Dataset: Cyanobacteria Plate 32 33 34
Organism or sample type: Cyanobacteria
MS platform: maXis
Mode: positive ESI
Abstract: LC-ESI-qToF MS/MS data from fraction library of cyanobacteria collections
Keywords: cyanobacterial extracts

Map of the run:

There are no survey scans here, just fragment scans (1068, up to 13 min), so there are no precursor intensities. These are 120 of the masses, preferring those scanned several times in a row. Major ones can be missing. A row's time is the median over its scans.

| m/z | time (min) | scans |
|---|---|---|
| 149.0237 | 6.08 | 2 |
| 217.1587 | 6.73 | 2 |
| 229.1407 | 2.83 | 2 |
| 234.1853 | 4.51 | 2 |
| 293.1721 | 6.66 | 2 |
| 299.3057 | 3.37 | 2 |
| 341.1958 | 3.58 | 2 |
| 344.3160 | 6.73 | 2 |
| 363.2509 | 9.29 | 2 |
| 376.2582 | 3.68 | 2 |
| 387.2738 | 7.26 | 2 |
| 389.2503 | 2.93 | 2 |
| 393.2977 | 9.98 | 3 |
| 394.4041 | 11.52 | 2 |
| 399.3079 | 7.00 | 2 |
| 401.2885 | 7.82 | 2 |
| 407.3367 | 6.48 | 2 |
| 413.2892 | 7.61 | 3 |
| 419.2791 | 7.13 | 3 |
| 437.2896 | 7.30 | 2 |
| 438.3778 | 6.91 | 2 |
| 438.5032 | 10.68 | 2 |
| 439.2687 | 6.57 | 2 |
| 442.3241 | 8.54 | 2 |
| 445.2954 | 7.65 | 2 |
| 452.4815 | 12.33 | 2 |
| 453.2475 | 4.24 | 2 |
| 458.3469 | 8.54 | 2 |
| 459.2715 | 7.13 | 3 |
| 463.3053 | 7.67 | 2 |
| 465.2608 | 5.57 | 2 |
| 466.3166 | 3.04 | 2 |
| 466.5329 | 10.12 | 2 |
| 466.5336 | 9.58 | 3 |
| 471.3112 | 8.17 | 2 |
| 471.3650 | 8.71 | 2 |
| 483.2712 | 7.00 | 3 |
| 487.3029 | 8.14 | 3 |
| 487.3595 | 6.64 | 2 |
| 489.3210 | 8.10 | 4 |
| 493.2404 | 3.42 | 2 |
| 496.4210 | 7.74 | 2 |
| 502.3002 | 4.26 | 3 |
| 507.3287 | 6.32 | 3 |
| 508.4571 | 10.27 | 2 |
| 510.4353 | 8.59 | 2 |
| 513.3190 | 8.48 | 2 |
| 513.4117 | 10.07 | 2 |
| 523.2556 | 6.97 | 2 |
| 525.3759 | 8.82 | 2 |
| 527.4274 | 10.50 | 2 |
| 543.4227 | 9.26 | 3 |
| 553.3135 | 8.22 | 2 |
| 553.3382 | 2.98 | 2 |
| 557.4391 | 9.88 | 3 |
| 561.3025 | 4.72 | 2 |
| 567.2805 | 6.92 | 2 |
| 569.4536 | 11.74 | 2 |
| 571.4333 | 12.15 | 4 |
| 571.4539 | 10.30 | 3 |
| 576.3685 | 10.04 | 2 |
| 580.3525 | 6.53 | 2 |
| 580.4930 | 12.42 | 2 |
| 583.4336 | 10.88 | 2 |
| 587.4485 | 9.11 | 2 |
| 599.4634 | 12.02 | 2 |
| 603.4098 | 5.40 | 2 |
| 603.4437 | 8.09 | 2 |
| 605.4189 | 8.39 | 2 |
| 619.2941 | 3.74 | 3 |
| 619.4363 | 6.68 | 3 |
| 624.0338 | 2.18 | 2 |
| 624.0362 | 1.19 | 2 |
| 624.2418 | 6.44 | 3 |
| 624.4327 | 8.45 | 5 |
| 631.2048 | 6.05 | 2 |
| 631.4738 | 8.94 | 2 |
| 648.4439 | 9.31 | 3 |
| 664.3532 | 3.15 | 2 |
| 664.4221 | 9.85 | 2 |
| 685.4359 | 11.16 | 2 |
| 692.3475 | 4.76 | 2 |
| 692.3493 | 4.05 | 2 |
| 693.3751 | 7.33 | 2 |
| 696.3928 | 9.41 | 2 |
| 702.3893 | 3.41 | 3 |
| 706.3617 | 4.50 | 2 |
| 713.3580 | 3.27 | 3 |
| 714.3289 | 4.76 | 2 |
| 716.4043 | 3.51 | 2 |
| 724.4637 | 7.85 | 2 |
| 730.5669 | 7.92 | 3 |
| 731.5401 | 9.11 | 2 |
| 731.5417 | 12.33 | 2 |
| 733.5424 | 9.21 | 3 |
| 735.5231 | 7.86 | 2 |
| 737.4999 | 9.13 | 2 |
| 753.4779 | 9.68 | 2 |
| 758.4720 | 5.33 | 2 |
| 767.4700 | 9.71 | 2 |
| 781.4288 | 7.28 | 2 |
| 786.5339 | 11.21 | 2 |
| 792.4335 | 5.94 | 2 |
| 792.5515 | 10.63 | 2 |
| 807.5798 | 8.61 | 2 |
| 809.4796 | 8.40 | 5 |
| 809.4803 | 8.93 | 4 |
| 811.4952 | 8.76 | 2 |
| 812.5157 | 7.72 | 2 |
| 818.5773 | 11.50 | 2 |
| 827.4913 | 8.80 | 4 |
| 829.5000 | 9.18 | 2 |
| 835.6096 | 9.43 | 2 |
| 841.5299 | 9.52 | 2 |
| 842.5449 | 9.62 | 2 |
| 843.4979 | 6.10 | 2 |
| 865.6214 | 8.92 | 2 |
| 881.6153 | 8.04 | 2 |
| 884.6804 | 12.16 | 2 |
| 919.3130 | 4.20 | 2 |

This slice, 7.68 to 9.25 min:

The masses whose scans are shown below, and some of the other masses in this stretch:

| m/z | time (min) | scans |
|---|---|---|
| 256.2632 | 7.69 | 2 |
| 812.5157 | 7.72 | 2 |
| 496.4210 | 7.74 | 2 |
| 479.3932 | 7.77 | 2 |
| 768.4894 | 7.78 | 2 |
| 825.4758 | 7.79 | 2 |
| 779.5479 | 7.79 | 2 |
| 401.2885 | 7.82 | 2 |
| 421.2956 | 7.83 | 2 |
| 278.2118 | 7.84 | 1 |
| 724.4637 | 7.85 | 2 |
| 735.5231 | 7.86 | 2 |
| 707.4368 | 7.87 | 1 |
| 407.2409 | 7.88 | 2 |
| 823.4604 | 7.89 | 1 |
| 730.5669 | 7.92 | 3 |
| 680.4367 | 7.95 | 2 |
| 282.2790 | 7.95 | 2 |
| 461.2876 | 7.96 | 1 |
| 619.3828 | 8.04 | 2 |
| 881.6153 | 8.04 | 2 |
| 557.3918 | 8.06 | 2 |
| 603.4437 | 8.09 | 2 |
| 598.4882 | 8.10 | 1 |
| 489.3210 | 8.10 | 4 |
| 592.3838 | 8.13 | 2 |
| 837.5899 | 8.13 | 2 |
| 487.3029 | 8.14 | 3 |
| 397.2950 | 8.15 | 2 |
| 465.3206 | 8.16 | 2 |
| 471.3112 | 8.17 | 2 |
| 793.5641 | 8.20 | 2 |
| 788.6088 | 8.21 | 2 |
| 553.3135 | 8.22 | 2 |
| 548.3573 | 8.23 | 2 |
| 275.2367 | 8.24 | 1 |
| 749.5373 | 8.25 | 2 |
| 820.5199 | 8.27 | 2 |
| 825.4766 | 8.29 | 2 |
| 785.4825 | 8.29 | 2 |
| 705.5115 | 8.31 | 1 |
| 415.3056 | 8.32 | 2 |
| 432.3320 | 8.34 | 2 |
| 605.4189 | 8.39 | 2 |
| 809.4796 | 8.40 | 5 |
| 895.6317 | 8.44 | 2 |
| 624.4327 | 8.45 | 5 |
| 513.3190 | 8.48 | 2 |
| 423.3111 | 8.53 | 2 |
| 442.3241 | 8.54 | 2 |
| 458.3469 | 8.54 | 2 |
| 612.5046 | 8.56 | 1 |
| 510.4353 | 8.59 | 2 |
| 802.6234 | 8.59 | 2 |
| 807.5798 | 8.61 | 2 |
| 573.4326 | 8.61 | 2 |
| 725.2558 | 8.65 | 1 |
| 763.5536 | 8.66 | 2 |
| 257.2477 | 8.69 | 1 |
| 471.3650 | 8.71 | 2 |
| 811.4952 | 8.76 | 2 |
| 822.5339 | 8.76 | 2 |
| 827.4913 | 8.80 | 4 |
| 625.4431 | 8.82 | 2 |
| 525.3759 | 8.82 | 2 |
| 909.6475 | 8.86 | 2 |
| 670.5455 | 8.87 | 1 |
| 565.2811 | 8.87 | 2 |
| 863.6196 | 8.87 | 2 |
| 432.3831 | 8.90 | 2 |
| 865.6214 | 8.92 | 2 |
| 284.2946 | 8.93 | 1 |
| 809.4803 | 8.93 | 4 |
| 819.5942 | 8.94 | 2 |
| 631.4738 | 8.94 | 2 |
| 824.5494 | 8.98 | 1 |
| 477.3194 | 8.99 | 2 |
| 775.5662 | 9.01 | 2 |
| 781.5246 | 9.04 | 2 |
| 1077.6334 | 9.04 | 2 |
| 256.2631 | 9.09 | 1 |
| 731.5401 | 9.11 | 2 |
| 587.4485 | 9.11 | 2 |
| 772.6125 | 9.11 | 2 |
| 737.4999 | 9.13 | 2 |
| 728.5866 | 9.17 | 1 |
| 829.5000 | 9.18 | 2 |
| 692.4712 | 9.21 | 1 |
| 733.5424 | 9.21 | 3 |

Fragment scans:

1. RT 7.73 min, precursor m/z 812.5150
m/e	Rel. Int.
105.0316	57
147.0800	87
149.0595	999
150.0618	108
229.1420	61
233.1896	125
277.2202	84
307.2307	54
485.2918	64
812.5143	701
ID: Tentatively CCCCCCCCc1ccc(OCCOCCOCCOCCOCCOCCOCCOCCOCCOCCOCCOC(=O)c2ccccc2)cc1 (C43H70O13, [M+NH4]+). Estimated probability 0.60.
Chance of each structure for C43H70O13 [M+NH4]+:
  CCCCCCCCc1ccc(OCCOCCOCCOCCOCCOCCOCCOCCOCCOCCOCCOC(=O)c2ccccc2)cc1: 60%
  CC(C)(C)CC(C)(C)c1ccc(OCCOCCOCCOCCOCCOCCOCCOCCOCCOCCOCCOC(=O)c2ccccc2)cc1 (in silico): 3%
  not listed: 37%
Assigned peaks:
  m/z 812.5143 C43H74NO13+ precursor
  m/z 233.1896 C16H25O+
  m/z 229.1420 C12H21O4+
  m/z 149.0595 C9H9O2+
  m/z 147.0800 C10H11O+

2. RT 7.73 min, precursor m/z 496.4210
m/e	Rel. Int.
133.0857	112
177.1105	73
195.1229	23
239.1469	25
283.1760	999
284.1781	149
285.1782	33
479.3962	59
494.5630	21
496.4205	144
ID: C26H58NO7+; most likely C26H54O7 as [M+NH4]+. No structure assigned. Estimated probability 0.97.
Chance of each structure for C26H54O7 [M+NH4]+:
  3,6,9,12,15,18-Hexaoxadotriacontan-1-ol, CCCCCCCCCCCCCCOCCOCCOCCOCCOCCOCCO: 28%
  CCCCCCCCCCCCC(C)OCCOCCOCCOCCOCCOCCO (in silico): 5%
  not listed: 67%
Assigned peaks:
  m/z 496.4205 C26H58NO7+ precursor
  m/z 479.3962 C26H55O7+
  m/z 283.1760 C12H27O7+

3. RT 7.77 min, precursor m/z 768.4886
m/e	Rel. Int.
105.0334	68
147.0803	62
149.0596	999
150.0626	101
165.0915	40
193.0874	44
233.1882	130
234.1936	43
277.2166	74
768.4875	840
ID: C41H70NO12+; most likely C41H66O12 as [M+NH4]+. No structure assigned. Estimated probability 0.86. Class: Benzene and substituted derivatives.
Chance of each structure for C41H66O12 [M+NH4]+:
  CCCCCCCCc1ccc(OCCOCCOCCOCCOCCOCCOCCOCCOCCOCCOC(=O)c2ccccc2)cc1: 46%
  CC(C)(C)CC(C)(C)c1ccc(OCCOCCOCCOCCOCCOCCOCCOCCOCCOCCOC(=O)c2ccccc2)cc1 (in silico): 7%
  not listed: 47%
Assigned peaks:
  m/z 768.4875 C41H70NO12+ precursor
  m/z 277.2166 C18H29O2+
  m/z 149.0596 C9H9O2+
  m/z 147.0803 C10H11O+
  m/z 105.0334 C7H5O+

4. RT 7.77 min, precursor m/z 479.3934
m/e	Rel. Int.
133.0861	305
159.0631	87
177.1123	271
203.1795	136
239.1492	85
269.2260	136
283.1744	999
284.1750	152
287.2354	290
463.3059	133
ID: Elutes with scan 2, and the two masses fit one molecule, C26H54O7, as [M+NH4]+ there and [M+H]+ here. That would make the ion C26H55O7+.
Assigned peaks:
  m/z 283.1744 C12H27O7+
  m/z 239.1492 C10H23O6+
  m/z 203.1795 C15H23+

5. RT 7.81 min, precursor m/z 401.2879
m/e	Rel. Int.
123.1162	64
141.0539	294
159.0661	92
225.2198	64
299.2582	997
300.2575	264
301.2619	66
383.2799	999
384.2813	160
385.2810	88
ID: Candidate ion formulas, none certain: C22H41O6+ 0.85. The first would be C22H40O6 as [M+H]+. Under C22H41O6+: assigned product ions: 383.2799 C22H39O5+, 299.2582 C18H35O3+, 225.2198 C15H29O+, 159.0661 C7H11O4+, 141.0539 C7H9O3+, 123.1162 C9H15+.

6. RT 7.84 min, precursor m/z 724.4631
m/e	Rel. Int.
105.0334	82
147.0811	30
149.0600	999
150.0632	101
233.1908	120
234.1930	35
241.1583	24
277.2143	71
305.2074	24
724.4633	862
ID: C39H66NO11+; most likely C39H62O11 as [M+NH4]+. No structure assigned. Estimated probability 0.97.
Chance of each structure for C39H62O11 [M+NH4]+:
  CCCCCCCCc1ccc(OCCOCCOCCOCCOCCOCCOCCOCCOCCOC(=O)c2ccccc2)cc1: 43%
  CC(C)(C)CC(C)(C)c1ccc(OCCOCCOCCOCCOCCOCCOCCOCCOCCOC(=O)c2ccccc2)cc1 (in silico): 8%
  not listed: 49%
Assigned peaks:
  m/z 724.4633 C39H66NO11+ precursor
  m/z 277.2143 C18H29O2+
  m/z 233.1908 C16H25O+
  m/z 149.0600 C9H9O2+
  m/z 105.0334 C7H5O+

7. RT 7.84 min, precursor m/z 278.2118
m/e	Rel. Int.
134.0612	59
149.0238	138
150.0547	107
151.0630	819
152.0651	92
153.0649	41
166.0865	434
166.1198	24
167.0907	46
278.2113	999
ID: Tentatively 2-Ethylhexyl 4-(dimethylamino)benzoate, CCCCC(CC)COC(=O)c1ccc(N(C)C)cc1 (C17H27NO2, [M+H]+). Estimated probability 0.68. Class: Benzene and substituted derivatives.
Chance of each structure for C17H27NO2 [M+H]+:
  2-Ethylhexyl 4-(dimethylamino)benzoate, CCCCC(CC)COC(=O)c1ccc(N(C)C)cc1: 68%
  octyl 4-(dimethylamino)benzoate, CCCCCCCCOC(=O)c1ccc(N(C)C)cc1: 8%
  not listed: 24%
Assigned peaks:
  m/z 278.2113 C17H28NO2+ precursor
  m/z 166.0865 C9H12NO2+
  m/z 151.0630 C8H9NO2+•
  m/z 150.0547 C8H8NO2+

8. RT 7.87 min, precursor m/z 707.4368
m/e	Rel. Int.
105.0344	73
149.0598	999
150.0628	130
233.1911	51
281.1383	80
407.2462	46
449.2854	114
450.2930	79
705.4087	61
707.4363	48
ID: Comes out with scan 6, and together they fit one molecule, C39H62O11, as [M+NH4]+ there and [M+H]+ here. That would make the ion C39H63O11+.
Assigned peaks:
  m/z 707.4363 C39H63O11+ precursor
  m/z 281.1383 C15H21O5+
  m/z 233.1911 C16H25O+
  m/z 149.0598 C9H9O2+
  m/z 105.0344 C7H5O+

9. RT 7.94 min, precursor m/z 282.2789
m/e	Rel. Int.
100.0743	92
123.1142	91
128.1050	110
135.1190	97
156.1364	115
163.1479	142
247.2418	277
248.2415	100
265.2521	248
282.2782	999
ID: Composition C18H36NO+; not identified further.

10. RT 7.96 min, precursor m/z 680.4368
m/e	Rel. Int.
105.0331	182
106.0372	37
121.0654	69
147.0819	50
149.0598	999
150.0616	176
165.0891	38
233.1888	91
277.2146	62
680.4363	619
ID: Tentatively CCCCCCCCc1ccc(OCCOCCOCCOCCOCCOCCOCCOCCOC(=O)c2ccccc2)cc1 (C37H58O10, [M+NH4]+). Estimated probability 0.66.
Chance of each structure for C37H58O10 [M+NH4]+:
  CCCCCCCCc1ccc(OCCOCCOCCOCCOCCOCCOCCOCCOC(=O)c2ccccc2)cc1: 66%
  not listed: 34%
Assigned peaks:
  m/z 680.4363 C37H62NO10+ precursor
  m/z 277.2146 C18H29O2+
  m/z 233.1888 C16H25O+
  m/z 149.0598 C9H9O2+
  m/z 121.0654 C8H9O+
  m/z 105.0331 C7H5O+

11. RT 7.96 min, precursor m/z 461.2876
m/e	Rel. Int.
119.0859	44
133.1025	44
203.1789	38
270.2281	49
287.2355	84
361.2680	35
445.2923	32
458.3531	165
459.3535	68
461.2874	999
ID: Fragments with one fitting formula: 119.0859 C9H11+.

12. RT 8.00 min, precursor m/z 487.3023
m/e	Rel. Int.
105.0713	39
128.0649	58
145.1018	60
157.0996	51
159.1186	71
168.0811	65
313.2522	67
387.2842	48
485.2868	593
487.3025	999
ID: Tentative composition C27H44NaO6+.

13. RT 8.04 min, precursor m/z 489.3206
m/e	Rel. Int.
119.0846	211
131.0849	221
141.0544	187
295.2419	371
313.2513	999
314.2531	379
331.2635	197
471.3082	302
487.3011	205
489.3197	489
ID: Tentative composition C29H45O6+. Estimated probability 0.84.
Assigned peaks:
  m/z 489.3197 C29H45O6+ precursor
  m/z 471.3082 C29H43O5+
  m/z 331.2635 C22H35O2+
  m/z 313.2513 C22H33O+
  m/z 295.2419 C22H31+
  m/z 141.0544 C7H9O3+
  m/z 131.0849 C10H11+
  m/z 119.0846 C9H11+

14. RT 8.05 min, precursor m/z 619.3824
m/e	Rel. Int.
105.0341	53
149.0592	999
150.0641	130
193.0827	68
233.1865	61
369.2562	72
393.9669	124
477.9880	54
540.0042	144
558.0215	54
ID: Tentative composition C35H55O9+. Another ion of the same compound would help confirm this. Estimated probability 0.72.
Assigned peaks:
  m/z 149.0592 C9H9O2+
  m/z 105.0341 C7H5O+

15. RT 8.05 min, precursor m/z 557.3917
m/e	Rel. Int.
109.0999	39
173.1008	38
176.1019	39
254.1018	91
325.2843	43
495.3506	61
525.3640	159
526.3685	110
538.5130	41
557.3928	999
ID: C31H54N2NaO5+; most likely C31H54N2O5 as [M+Na]+. No structure assigned. This scan alone may not settle the call. Estimated probability 0.80.
Chance of each structure for C31H54N2O5 [M+Na]+:
  CCCCCCCCCC(C)=CC(CC=CCCC(=O)N(C)C(COC)C(=O)N1CCCC1C(C)=O)OC: 22%
  not listed: 78%
Assigned peaks:
  m/z 557.3928 C31H54N2NaO5+ precursor
  m/z 525.3640 C30H50N2NaO4+
  m/z 254.1018 C12H16NO5+

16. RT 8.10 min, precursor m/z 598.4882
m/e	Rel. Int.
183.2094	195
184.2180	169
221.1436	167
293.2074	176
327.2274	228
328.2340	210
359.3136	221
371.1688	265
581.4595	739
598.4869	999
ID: Losses from the precursor: NH3 to 581.4595.

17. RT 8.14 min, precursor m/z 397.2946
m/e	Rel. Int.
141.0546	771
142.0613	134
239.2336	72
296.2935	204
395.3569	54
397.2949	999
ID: Tentative composition C23H41O5+. Estimated probability 0.72. Class: Fatty Acyls.
Chance of each structure for C23H40O5 [M+H]+:
  CCCCCCCCCCCCCCCC(=O)OCC(O)C1C=C(C)C(=O)O1: 7%
  C=C1OC(CCOC(=O)CCCCCCCCCCCCCCC)C(O)=C1O: 4%
  not listed: 89%
Assigned peaks:
  m/z 397.2949 C23H41O5+ precursor
  m/z 141.0546 C7H9O3+

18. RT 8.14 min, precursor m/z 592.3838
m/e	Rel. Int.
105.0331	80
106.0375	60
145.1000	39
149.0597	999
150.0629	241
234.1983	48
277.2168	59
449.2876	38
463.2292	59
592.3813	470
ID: C33H54NO8+; most likely C33H50O8 as [M+NH4]+. No structure assigned. Estimated probability 0.96. Class: Benzene and substituted derivatives.
Chance of each structure for C33H50O8 [M+NH4]+:
  CCCCCCCCc1ccc(OCCOCCOCCOCCOCCOCCOC(=O)c2ccccc2)cc1: 16%
  CC(C)(C)CC(C)(C)c1ccc(OCCOCCOCCOCCOCCOCCOC(=O)c2ccccc2)cc1 (in silico): 15%
  not listed: 69%
Assigned peaks:
  m/z 592.3813 C33H54NO8+ precursor
  m/z 463.2292 C25H35O8+
  m/z 277.2168 C18H29O2+
  m/z 149.0597 C9H9O2+
  m/z 105.0331 C7H5O+

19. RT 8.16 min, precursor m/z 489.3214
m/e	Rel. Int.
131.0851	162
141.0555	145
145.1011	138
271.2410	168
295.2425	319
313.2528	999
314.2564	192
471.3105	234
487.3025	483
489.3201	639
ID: Tentative composition C29H45O6+. Estimated probability 0.84.
Assigned peaks:
  m/z 489.3201 C29H45O6+ precursor
  m/z 471.3105 C29H43O5+
  m/z 313.2528 C22H33O+
  m/z 295.2425 C22H31+
  m/z 271.2410 C20H31+
  m/z 145.1011 C11H13+
  m/z 141.0555 C7H9O3+
  m/z 131.0851 C10H11+

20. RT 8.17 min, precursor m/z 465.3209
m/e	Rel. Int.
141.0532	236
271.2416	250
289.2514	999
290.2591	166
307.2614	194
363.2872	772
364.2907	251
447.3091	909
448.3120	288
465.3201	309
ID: C27H45O6+; most likely C27H44O6 as [M+H]+. No structure assigned. Estimated probability 0.80.
Assigned peaks:
  m/z 465.3201 C27H45O6+ precursor
  m/z 447.3091 C27H43O5+
  m/z 363.2872 C23H39O3+
  m/z 307.2614 C20H35O2+
  m/z 290.2591 C20H34O+•
  m/z 289.2514 C20H33O+
  m/z 271.2416 C20H31+

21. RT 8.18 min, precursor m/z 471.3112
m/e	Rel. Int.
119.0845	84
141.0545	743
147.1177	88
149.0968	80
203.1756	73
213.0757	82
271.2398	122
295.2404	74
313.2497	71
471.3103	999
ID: Tentative composition C29H43O5+. Another ion of the same compound would help confirm this. Estimated probability 0.80.
Assigned peaks:
  m/z 471.3103 C29H43O5+ precursor
  m/z 295.2404 C22H31+
  m/z 213.0757 C10H13O5+
  m/z 149.0968 C10H13O+
  m/z 147.1177 C11H15+
  m/z 141.0545 C7H9O3+
  m/z 119.0845 C9H11+

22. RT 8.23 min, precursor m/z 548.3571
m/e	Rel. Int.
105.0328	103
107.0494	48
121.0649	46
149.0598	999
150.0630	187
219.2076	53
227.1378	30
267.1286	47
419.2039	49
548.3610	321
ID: C31H50NO7+; most likely C31H46O7 as [M+NH4]+. No structure assigned. Estimated probability 0.98.
Chance of each structure for C31H46O7 [M+NH4]+:
  CC(C)(C)CC(C)(C)c1ccc(OCCOCCOCCOCCOCCOC(=O)c2ccccc2)cc1 (in silico): 16%
  CCCCCCCCc1ccc(OCCOCCOCCOCCOCCOC(=O)c2ccccc2)cc1: 14%
  not listed: 70%
Assigned peaks:
  m/z 548.3610 C31H50NO7+ precursor
  m/z 419.2039 C23H31O7+
  m/z 149.0598 C9H9O2+
  m/z 121.0649 C8H9O+
  m/z 107.0494 C7H7O+
  m/z 105.0328 C7H5O+

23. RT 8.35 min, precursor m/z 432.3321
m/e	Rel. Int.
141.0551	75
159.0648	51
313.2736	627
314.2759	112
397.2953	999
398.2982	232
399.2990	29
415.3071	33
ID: Composition C23H46NO6+; not identified further. Estimated probability 0.99.
Assigned peaks:
  m/z 397.2953 C23H41O5+
  m/z 313.2736 C19H37O3+
  m/z 159.0648 C7H11O4+
  m/z 141.0551 C7H9O3+

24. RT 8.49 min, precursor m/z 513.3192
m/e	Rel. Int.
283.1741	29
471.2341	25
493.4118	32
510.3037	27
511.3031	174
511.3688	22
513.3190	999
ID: Candidate ion formulas, none certain: C24H50O9P+ 0.14.

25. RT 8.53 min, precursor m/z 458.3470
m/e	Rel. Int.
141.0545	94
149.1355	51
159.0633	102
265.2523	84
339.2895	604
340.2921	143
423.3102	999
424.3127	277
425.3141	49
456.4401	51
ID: Tentative composition C25H48NO6+.
Assigned peaks:
  m/z 423.3102 C25H43O5+
  m/z 339.2895 C21H39O3+
  m/z 265.2523 C18H33O+
  m/z 141.0545 C7H9O3+

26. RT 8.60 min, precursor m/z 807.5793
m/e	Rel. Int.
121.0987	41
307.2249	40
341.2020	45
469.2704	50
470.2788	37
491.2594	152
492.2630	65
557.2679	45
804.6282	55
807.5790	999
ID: Unassigned.

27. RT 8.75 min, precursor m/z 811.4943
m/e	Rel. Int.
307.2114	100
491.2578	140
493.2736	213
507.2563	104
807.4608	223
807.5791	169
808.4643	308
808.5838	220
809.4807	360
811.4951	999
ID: Unknown.

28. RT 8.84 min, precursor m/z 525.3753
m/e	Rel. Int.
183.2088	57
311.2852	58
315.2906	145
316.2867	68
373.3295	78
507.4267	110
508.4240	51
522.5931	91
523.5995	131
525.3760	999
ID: Tentative composition C28H54NaO7+. This scan alone may not settle the call.

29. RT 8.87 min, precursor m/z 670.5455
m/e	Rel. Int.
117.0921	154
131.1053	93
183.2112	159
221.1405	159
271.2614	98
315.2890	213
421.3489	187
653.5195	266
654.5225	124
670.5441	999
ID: Losses from the precursor: NH3 to 653.5195.

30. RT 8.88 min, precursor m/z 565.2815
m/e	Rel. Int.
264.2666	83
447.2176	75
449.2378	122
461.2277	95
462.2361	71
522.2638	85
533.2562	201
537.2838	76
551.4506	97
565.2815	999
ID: Tentative composition C34H37N4O4+. Estimated probability 0.58.
Chance of each structure for C34H36N4O4 [M+H]+:
  C=Cc1c2[nH]c(c1C)C=C1NC(=C3c4[nH]c(c(C)c4C(=O)C3C(=O)OC)C=c3[nH]c(c(C=O)c3CC)=C2)C(CC)C1C: 19%
  C=Cc1c2[nH]c(c1C)C=C1NC(=C3c4[nH]c(c(C)c4C(=O)C3C(=O)OC)C=c3[nH]c(c(C)c3C)=C2)C(CCC=O)C1C: 5%
  C=Cc1c2[nH]c(c1C)C=C1NC(C3=C(C(=O)OC)C(=O)c4c3[nH]c(c4C)C=c3[nH]c(c(C=O)c3CC)=C2)C(CC)C1C: 4%
  not listed: 72%
Assigned peaks:
  m/z 565.2815 C34H37N4O4+ precursor
  m/z 537.2838 C33H37N4O3+
  m/z 533.2562 C33H33N4O3+
  m/z 462.2361 C27H32N3O4+
  m/z 461.2277 C27H31N3O4+•
  m/z 449.2378 C31H31NO2+•
  m/z 447.2176 C29H27N4O+

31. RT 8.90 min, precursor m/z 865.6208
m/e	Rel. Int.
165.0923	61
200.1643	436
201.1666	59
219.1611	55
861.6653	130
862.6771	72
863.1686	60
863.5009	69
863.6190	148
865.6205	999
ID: Tentative composition C49H87NO9P+. The selected precursor is its M+1 isotope peak.

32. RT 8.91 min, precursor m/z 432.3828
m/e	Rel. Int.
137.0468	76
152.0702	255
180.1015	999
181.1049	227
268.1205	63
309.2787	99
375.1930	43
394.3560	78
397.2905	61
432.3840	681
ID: Candidate ion formulas, none certain: C28H50NO2+ 0.43.

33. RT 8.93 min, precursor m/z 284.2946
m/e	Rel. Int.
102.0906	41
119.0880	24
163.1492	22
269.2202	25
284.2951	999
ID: C18H38NO+; most likely C18H37NO as [M+H]+. No structure assigned.

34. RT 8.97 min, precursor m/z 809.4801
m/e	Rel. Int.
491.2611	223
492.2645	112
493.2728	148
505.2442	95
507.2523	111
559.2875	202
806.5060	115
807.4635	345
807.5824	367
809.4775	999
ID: Unassigned.

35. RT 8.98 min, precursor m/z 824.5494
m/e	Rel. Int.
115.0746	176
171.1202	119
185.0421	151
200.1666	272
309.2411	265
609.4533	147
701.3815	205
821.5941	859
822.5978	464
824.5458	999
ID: No annotation.

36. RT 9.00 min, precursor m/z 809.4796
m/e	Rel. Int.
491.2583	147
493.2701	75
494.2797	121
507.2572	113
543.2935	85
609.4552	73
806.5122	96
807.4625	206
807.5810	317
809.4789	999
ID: No confident match or formula.

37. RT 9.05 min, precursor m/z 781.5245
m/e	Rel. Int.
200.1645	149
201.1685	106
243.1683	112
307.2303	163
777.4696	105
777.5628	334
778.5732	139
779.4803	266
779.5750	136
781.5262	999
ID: Unknown.

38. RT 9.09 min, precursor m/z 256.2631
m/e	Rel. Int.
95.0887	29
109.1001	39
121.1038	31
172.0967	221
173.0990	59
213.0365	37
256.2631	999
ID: Tentative composition C16H34NO+.

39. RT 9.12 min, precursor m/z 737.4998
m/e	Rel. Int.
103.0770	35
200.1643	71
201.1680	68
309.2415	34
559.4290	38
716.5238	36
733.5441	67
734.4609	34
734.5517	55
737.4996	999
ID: No confident match or formula.

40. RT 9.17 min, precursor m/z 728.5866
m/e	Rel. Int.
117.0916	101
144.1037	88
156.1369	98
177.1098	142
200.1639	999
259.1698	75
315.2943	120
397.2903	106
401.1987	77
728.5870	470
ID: Fragments with one fitting formula: 117.0916 C6H13O2+.

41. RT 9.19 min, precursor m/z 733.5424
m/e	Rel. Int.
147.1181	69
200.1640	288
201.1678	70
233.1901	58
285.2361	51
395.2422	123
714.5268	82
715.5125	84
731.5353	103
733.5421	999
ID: No annotation.

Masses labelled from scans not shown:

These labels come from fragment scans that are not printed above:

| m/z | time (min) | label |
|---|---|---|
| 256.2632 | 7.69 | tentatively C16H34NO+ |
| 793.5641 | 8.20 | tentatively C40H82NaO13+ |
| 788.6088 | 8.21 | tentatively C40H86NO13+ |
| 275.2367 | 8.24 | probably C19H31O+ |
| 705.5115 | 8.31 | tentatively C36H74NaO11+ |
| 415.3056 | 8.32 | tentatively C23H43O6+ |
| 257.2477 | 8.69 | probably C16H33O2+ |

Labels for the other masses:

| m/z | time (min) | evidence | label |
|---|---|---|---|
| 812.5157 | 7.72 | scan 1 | tentatively CCCCCCCCc1ccc(OCCOCCOCCOCCOCCOCCOCCOCCOCCOCCOCCOC(=O)c2ccccc2)cc1, C43H70O13 [M+NH4]+, usually a lab contaminant |
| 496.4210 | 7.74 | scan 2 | probably C26H54O7 [M+NH4]+ |
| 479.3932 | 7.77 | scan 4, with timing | probably [M+H]+ of the molecule that gives 496.4210 (C26H54O7) |
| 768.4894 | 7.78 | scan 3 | probably C41H66O12 [M+NH4]+, in a PEG-type series, so probably a contaminant |
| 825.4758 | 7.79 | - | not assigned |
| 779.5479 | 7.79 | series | probably an ethoxylated polymer, one of a series 44.026 Da apart in neutral mass |
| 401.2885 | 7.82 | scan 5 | not assigned |
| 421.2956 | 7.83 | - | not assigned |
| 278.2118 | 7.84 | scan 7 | tentatively 2-Ethylhexyl 4-(dimethylamino)benzoate, C17H27NO2 [M+H]+ |
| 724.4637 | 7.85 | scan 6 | probably C39H62O11 [M+NH4]+, in a PEG-type series, so probably a contaminant |
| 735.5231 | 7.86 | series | probably an ethoxylated polymer, one of a series 44.026 Da apart in neutral mass |
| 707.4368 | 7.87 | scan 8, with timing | probably [M+H]+ of the molecule that gives 724.4637 (C39H62O11), in a PEG-type series, so probably a contaminant |
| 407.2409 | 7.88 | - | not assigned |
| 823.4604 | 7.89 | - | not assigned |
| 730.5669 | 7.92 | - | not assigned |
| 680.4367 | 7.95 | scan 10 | tentatively CCCCCCCCc1ccc(OCCOCCOCCOCCOCCOCCOCCOCCOC(=O)c2ccccc2)cc1, C37H58O10 [M+NH4]+, usually a lab contaminant |
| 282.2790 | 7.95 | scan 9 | probably C18H36NO+ |
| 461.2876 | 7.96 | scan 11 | not assigned |
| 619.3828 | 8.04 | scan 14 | tentatively C35H55O9+ |
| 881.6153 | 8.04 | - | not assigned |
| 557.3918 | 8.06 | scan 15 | probably C31H54N2O5 [M+Na]+ |
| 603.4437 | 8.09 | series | probably an ethoxylated polymer, one of a series 44.026 Da apart in neutral mass |
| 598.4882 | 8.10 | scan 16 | not assigned |
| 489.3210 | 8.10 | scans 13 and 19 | tentatively C29H45O6+ |
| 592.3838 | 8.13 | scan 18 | probably C33H50O8 [M+NH4]+, in a PEG-type series, so probably a contaminant |
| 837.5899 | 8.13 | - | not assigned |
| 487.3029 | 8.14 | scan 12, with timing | probably [M+Na]+ of the molecule that gives 465.3206 (C27H44O6) |
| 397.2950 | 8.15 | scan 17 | tentatively C23H41O5+ |
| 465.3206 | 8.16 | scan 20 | probably C27H44O6 [M+H]+ |
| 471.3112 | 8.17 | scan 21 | tentatively C29H43O5+ |
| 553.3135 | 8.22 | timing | probably [M+Na]+ of the molecule that gives 548.3573 (C31H46O7), in a PEG-type series, so probably a contaminant |
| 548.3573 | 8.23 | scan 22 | probably C31H46O7 [M+NH4]+, in a PEG-type series, so probably a contaminant |
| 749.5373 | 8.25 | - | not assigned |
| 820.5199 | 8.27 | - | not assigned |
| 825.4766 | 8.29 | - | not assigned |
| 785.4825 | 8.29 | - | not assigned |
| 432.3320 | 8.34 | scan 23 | C23H46NO6+ |
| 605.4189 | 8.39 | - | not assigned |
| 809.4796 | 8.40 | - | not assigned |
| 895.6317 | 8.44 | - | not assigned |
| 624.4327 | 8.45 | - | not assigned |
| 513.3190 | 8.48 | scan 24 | not assigned |
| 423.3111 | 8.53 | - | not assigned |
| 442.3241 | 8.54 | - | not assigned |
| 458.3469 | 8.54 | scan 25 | tentatively C25H48NO6+ |
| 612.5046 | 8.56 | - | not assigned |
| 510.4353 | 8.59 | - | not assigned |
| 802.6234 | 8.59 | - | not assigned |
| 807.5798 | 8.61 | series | probably an ethoxylated polymer, one of a series 44.026 Da apart in neutral mass |
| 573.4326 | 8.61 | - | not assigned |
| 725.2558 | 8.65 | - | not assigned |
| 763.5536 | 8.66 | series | probably an ethoxylated polymer, one of a series 44.026 Da apart in neutral mass |
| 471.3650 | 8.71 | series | probably an ethoxylated polymer, one of a series 44.026 Da apart in neutral mass |
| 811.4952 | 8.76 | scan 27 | not assigned |
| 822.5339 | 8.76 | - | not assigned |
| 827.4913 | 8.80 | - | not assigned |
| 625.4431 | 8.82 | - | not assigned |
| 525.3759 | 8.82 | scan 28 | tentatively C28H54NaO7+ |
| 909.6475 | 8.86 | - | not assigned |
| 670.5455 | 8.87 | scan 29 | not assigned |
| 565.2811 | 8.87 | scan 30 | tentatively C34H37N4O4+ |
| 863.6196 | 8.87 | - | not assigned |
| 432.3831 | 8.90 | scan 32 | not assigned |
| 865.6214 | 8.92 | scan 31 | perhaps an isotope peak of C49H87NO9P+ |
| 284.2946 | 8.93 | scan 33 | probably C18H37NO [M+H]+ |
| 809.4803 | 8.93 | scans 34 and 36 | not assigned |
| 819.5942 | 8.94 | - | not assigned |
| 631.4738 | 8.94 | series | probably an ethoxylated polymer, one of a series 44.026 Da apart in neutral mass |
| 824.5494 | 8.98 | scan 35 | not assigned |
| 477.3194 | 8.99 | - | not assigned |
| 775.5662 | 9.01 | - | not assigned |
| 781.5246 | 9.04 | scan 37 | not assigned |
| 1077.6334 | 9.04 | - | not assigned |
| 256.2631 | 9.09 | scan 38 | tentatively C16H34NO+ |
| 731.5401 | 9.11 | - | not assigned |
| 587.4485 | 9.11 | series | probably an ethoxylated polymer, one of a series 44.026 Da apart in neutral mass |
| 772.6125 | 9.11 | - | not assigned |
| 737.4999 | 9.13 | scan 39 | not assigned |
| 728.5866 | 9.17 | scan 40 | not assigned |
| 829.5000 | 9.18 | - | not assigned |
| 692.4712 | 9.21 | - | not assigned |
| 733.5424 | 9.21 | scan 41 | not assigned |

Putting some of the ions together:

- At 7.74 min, 2 masses probably come from one molecule, C26H54O7: 496.4210 [M+NH4]+ and 479.3932 [M+H]+.
- At 7.85 min, 2 masses probably come from one molecule, C39H62O11, in a PEG-type series, so probably a contaminant: 724.4637 [M+NH4]+ and 707.4368 [M+H]+.
- At 8.16 min, 2 masses probably come from one molecule, C27H44O6: 465.3206 [M+H]+ and 487.3029 [M+Na]+.
- At 8.23 min, 2 masses probably come from one molecule, C31H46O7, in a PEG-type series, so probably a contaminant: 548.3573 [M+NH4]+ and 553.3135 [M+Na]+.